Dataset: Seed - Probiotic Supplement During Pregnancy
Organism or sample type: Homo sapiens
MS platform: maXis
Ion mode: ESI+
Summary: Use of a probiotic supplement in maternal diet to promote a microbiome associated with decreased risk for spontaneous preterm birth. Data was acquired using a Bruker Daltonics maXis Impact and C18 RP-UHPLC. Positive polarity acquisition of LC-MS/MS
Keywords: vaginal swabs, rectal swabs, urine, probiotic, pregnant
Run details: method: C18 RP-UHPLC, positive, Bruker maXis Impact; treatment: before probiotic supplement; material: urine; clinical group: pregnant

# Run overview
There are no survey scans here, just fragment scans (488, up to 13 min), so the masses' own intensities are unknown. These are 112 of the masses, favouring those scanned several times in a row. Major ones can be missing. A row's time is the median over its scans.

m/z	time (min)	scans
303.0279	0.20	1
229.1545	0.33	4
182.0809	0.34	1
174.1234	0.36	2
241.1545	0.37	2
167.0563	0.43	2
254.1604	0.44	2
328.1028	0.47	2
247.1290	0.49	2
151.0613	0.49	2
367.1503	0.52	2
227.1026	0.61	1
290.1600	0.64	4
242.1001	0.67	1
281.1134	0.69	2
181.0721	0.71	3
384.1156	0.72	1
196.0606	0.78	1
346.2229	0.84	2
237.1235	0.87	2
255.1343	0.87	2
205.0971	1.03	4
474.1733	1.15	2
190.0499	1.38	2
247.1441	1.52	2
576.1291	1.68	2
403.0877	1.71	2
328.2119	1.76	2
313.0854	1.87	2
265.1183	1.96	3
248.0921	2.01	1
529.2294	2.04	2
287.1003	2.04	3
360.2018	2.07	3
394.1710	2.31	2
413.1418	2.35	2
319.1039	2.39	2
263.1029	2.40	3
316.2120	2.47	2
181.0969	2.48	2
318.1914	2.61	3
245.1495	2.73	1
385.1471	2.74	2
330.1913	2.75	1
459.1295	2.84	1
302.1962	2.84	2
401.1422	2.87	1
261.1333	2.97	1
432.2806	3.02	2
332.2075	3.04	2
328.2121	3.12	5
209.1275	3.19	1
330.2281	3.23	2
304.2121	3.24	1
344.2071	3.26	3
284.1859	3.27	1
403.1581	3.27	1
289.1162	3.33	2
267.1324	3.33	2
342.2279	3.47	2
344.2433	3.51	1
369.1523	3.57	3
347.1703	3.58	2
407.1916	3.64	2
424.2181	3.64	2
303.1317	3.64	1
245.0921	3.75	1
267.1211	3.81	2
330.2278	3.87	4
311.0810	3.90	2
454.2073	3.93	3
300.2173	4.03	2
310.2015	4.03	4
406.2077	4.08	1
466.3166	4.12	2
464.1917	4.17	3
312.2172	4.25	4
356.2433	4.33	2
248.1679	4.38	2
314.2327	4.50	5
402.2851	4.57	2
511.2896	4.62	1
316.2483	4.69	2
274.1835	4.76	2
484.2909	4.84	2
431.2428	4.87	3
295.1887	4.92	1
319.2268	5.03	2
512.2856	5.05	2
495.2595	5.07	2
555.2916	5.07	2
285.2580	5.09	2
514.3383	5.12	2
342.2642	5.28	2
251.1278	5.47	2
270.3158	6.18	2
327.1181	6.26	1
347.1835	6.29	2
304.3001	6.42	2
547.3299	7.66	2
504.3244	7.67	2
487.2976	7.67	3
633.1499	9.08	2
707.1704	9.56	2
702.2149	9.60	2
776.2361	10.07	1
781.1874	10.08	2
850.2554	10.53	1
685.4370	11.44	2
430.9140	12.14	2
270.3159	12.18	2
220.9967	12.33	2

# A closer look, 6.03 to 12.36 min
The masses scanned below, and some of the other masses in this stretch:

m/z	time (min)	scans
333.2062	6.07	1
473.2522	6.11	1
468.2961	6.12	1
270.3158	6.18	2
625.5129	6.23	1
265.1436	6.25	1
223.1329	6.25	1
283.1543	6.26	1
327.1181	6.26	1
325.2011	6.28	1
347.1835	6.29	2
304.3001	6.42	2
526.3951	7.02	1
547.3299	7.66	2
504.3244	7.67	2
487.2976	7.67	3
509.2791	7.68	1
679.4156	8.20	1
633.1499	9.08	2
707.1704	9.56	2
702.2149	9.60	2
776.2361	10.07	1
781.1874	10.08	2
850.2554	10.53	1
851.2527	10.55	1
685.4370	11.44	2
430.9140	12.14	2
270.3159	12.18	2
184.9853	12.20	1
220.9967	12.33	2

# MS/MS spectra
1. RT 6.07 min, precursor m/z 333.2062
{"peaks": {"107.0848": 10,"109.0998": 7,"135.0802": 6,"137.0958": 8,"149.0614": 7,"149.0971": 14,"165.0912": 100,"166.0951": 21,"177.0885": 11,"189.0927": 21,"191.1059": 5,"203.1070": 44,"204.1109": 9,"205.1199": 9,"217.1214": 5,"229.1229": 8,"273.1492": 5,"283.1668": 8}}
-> Ion C20H29O4+, likely [M+H]+ of C20H28O4; structure open. Estimated probability 0.91.
Peak formulas, by exact mass:
m/z 217.1214 C14H17O2+
m/z 203.1070 C13H15O2+
m/z 191.1059 C12H15O2+
m/z 165.0912 C10H13O2+
m/z 137.0958 C9H13O+
m/z 135.0802 C9H11O+
m/z 107.0848 C8H11+

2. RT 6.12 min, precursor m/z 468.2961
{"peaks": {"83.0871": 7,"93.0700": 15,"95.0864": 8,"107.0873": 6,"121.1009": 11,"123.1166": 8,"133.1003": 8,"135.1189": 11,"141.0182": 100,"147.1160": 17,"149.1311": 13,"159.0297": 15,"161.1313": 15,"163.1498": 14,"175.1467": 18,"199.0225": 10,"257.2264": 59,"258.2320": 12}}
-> Ion C25H42NO7+, likely [M+NH4]+ of C25H38O7; structure open. Estimated probability 0.91.
Peak formulas, by exact mass:
m/z 257.2264 C19H29+
m/z 199.0225 C8H7O6+
m/z 161.1313 C12H17+
m/z 147.1160 C11H15+
m/z 141.0182 C6H5O4+
m/z 133.1003 C10H13+
m/z 123.1166 C9H15+
m/z 121.1009 C9H13+
m/z 95.0864 C7H11+
m/z 93.0700 C7H9+
Candidates for C25H38O7 [M+NH4]+, with the chance of each:
CC12C=CCC1C1CCC3CC(OC4OC(C(=O)O)C(O)C(O)C4O)CCC3(C)C1CC2: 0.25
none of these: 0.75

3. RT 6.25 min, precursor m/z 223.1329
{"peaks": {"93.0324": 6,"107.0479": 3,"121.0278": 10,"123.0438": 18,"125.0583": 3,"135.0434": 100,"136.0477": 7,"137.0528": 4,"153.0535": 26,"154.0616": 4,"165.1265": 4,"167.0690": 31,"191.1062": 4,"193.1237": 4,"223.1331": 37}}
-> Ion formula probably C13H19O3+. This spectrum alone may not be enough to confirm it. Estimated probability 0.83.
Peak formulas, by exact mass:
m/z 223.1331 C13H19O3+ precursor
m/z 191.1062 C12H15O2+ (CH4O lost)
m/z 167.0690 C9H11O3+ (C4H8 lost)
m/z 165.1265 C11H17O+ (C2H2O2 lost)
m/z 153.0535 C8H9O3+ (C5H10 lost)
m/z 135.0434 C8H7O2+ (C5H12O lost)
m/z 123.0438 C7H7O2+
m/z 121.0278 C7H5O2+
m/z 93.0324 C6H5O+

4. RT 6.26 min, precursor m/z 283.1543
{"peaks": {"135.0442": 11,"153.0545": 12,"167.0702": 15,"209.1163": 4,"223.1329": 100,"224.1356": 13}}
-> Ion C15H23O5+, likely [M+H]+ of C15H22O5; structure open. Estimated probability 0.98.
Peak formulas, by exact mass:
m/z 223.1329 C13H19O3+ (C2H4O2 lost)
m/z 209.1163 C12H17O3+ (C3H6O2 lost)
m/z 167.0702 C9H11O3+
m/z 153.0545 C8H9O3+
m/z 135.0442 C8H7O2+

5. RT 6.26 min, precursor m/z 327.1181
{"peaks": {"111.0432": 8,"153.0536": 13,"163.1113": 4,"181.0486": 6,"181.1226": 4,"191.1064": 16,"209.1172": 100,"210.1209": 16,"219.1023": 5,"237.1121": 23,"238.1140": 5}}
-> Comes out with scan 4, and together they fit one molecule, C15H22O5, as [M+H]+ there and [M+2Na-H]+ here. Going by this scan only: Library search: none. Candidate ion formulas, none certain: C14H19N2O7+ 0.11.

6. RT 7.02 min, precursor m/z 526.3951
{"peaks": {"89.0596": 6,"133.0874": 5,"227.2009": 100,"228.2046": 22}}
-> Tentatively CCCCCCCCCCCC(=O)OCCOCCOCCOCCOCCOCCOCCO or a related isomer (C26H52O9, [M+NH4]+). Estimated probability 0.68.
Peak formulas, by exact mass:
m/z 227.2009 C14H27O2+
m/z 89.0596 C4H9O2+

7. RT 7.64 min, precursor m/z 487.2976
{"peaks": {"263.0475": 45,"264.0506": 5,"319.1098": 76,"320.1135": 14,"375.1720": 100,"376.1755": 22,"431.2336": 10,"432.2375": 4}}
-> [M+H]+ of C29H43O4P; best candidate, uncertain: CC(C)(C)c1cc2c(c(C(C)(C)C)c1)OP(=O)(O)Oc1c(cc(C(C)(C)C)cc1C(C)(C)C)C2. Estimated probability 0.53. Class: Organic phosphoric acids and derivatives.
Peak formulas, by exact mass:
m/z 431.2336 C25H36O4P+ (C4H8 lost)
m/z 375.1720 C21H28O4P+
m/z 319.1098 C17H20O4P+
Candidates for C29H43O4P [M+H]+, with the chance of each:
CC(C)(C)c1cc2c(c(C(C)(C)C)c1)OP(=O)(O)Oc1c(cc(C(C)(C)C)cc1C(C)(C)C)C2: 0.53
CC(C)(C)c1ccc2c(C(C)(C)C)c1Cc1c(C(C)(C)C)ccc(c1C(C)(C)C)OP(=O)(O)O2: 0.04
COP1(=O)Oc2c(cc(C(C)(C)C)cc2C(C)(C)C)-c2cc(C(C)(C)C)cc(C(C)(C)C)c2O1: 0.04
CC(C)(C)c1cc2c(c(C(C)(C)C)c1)Cc1c(cc(C(C)(C)C)cc1C(C)(C)C)OP(=O)(O)O2: 0.04
none of these: 0.35

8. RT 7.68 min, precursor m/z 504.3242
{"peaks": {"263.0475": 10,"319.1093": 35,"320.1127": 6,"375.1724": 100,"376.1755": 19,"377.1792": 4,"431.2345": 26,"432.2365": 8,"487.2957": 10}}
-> Elutes with scan 7, and the two masses fit one molecule, C29H43O4P, as [M+H]+ there and [M+NH4]+ here. [M+NH4]+ of C29H43O4P; best candidate, uncertain: CC(C)(C)c1cc2c(c(C(C)(C)C)c1)OP(=O)(O)Oc1c(cc(C(C)(C)C)cc1C(C)(C)C)C2. Estimated probability 0.61.
Peak formulas, by exact mass:
m/z 487.2957 C29H44O4P+ (NH3 lost)
m/z 431.2345 C25H36O4P+ (C4H11N lost)
m/z 375.1724 C21H28O4P+
m/z 319.1093 C17H20O4P+
Candidates for C29H43O4P [M+NH4]+, with the chance of each:
CC(C)(C)c1cc2c(c(C(C)(C)C)c1)OP(=O)(O)Oc1c(cc(C(C)(C)C)cc1C(C)(C)C)C2: 0.61
none of these: 0.39

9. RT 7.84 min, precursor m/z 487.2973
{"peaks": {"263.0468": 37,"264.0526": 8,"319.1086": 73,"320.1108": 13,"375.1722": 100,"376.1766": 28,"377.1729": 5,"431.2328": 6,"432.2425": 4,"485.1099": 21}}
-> [M+H]+ of C29H43O4P; best candidate, uncertain: CC(C)(C)c1cc2c(c(C(C)(C)C)c1)OP(=O)(O)Oc1c(cc(C(C)(C)C)cc1C(C)(C)C)C2. Estimated probability 0.58. Class: Organic phosphoric acids and derivatives.
Peak formulas, by exact mass:
m/z 431.2328 C25H36O4P+ (C4H8 lost)
m/z 375.1722 C21H28O4P+
m/z 319.1086 C17H20O4P+
m/z 263.0468 C13H12O4P+
Candidates for C29H43O4P [M+H]+, with the chance of each:
CC(C)(C)c1cc2c(c(C(C)(C)C)c1)OP(=O)(O)Oc1c(cc(C(C)(C)C)cc1C(C)(C)C)C2: 0.58
none of these: 0.42

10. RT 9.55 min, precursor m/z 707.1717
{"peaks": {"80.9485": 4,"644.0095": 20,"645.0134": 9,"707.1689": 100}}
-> Likely siloxane background ion. This scan alone may not settle the call. Estimated probability 0.92.

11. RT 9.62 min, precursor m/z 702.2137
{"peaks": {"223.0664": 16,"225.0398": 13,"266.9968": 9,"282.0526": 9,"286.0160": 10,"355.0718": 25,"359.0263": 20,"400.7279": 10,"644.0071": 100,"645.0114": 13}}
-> Likely siloxane background ion. This scan alone may not settle the call. Estimated probability 0.93.

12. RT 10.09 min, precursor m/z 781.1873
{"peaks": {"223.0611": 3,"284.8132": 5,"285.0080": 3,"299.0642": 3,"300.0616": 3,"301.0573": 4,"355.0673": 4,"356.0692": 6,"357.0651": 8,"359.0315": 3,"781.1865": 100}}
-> Likely siloxane background ion. Estimated probability 0.95.

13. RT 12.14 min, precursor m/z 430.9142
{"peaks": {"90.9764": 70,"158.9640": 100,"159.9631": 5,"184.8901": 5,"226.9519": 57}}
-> Likely salt cluster ion. Estimated probability 0.84.

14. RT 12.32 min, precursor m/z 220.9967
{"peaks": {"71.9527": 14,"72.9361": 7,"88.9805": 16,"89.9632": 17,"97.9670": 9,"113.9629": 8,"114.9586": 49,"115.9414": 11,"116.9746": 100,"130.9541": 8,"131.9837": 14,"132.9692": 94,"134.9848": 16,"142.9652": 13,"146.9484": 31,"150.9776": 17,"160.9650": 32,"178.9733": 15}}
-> Likely inorganic or metal-containing ion. Estimated probability 0.80.

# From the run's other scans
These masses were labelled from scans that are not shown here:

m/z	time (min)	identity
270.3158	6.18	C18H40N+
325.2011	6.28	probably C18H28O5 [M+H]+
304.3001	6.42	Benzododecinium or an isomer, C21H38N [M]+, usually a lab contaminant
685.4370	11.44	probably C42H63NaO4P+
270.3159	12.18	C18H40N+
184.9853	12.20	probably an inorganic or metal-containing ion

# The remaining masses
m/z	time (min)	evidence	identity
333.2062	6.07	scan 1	probably C20H28O4 [M+H]+
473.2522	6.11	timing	probably [M+Na]+ of the molecule that gives 468.2961 (C25H38O7)
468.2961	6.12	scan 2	probably C25H38O7 [M+NH4]+
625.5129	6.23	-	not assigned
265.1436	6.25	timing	probably [M+H-H2O]+ of the molecule that gives 283.1543 (C15H22O5)
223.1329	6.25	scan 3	tentatively C13H19O3+
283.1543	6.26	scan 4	probably C15H22O5 [M+H]+
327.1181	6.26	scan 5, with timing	probably [M+2Na-H]+ of the molecule that gives 283.1543 (C15H22O5)
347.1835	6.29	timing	probably [M+Na]+ of the molecule that gives 325.2011 (C18H28O5)
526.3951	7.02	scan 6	tentatively CCCCCCCCCCCC(=O)OCCOCCOCCOCCOCCOCCOCCO or an isomer, C26H52O9 [M+NH4]+, usually a lab contaminant
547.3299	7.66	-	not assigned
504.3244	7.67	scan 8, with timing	probably [M+NH4]+ of the molecule that gives 487.2976 (C29H43O4P), usually a lab contaminant
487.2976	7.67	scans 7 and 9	tentatively CC(C)(C)c1cc2c(c(C(C)(C)C)c1)OP(=O)(O)Oc1c(cc(C(C)(C)C)cc1C(C)(C)C)C2, C29H43O4P [M+H]+, usually a lab contaminant
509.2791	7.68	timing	probably [M+Na]+ of the molecule that gives 487.2976 (C29H43O4P), usually a lab contaminant
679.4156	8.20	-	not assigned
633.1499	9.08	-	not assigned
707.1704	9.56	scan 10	probably a siloxane background ion
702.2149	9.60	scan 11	probably a siloxane background ion
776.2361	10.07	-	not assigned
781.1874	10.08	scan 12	probably a siloxane background ion
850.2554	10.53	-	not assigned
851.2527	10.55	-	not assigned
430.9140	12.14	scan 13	probably a salt cluster ion
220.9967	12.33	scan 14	probably an inorganic or metal-containing ion

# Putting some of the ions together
- At 6.12 min, 2 masses probably come from one molecule, C25H38O7: 468.2961 [M+NH4]+ and 473.2522 [M+Na]+.
- At 6.26 min, 3 masses probably come from one molecule, C15H22O5: 283.1543 [M+H]+, 265.1436 [M+H-H2O]+ and 327.1181 [M+2Na-H]+.
- At 6.28 min, 2 masses probably come from one molecule, C18H28O5: 325.2011 [M+H]+ and 347.1835 [M+Na]+.
- At 7.67 min, 3 masses probably come from one molecule, tentatively CC(C)(C)c1cc2c(c(C(C)(C)C)c1)OP(=O)(O)Oc1c(cc(C(C)(C)C)cc1C(C)(C)C)C2 (C29H43O4P), usually a lab contaminant: 487.2976 [M+H]+, 509.2791 [M+Na]+ and 504.3244 [M+NH4]+.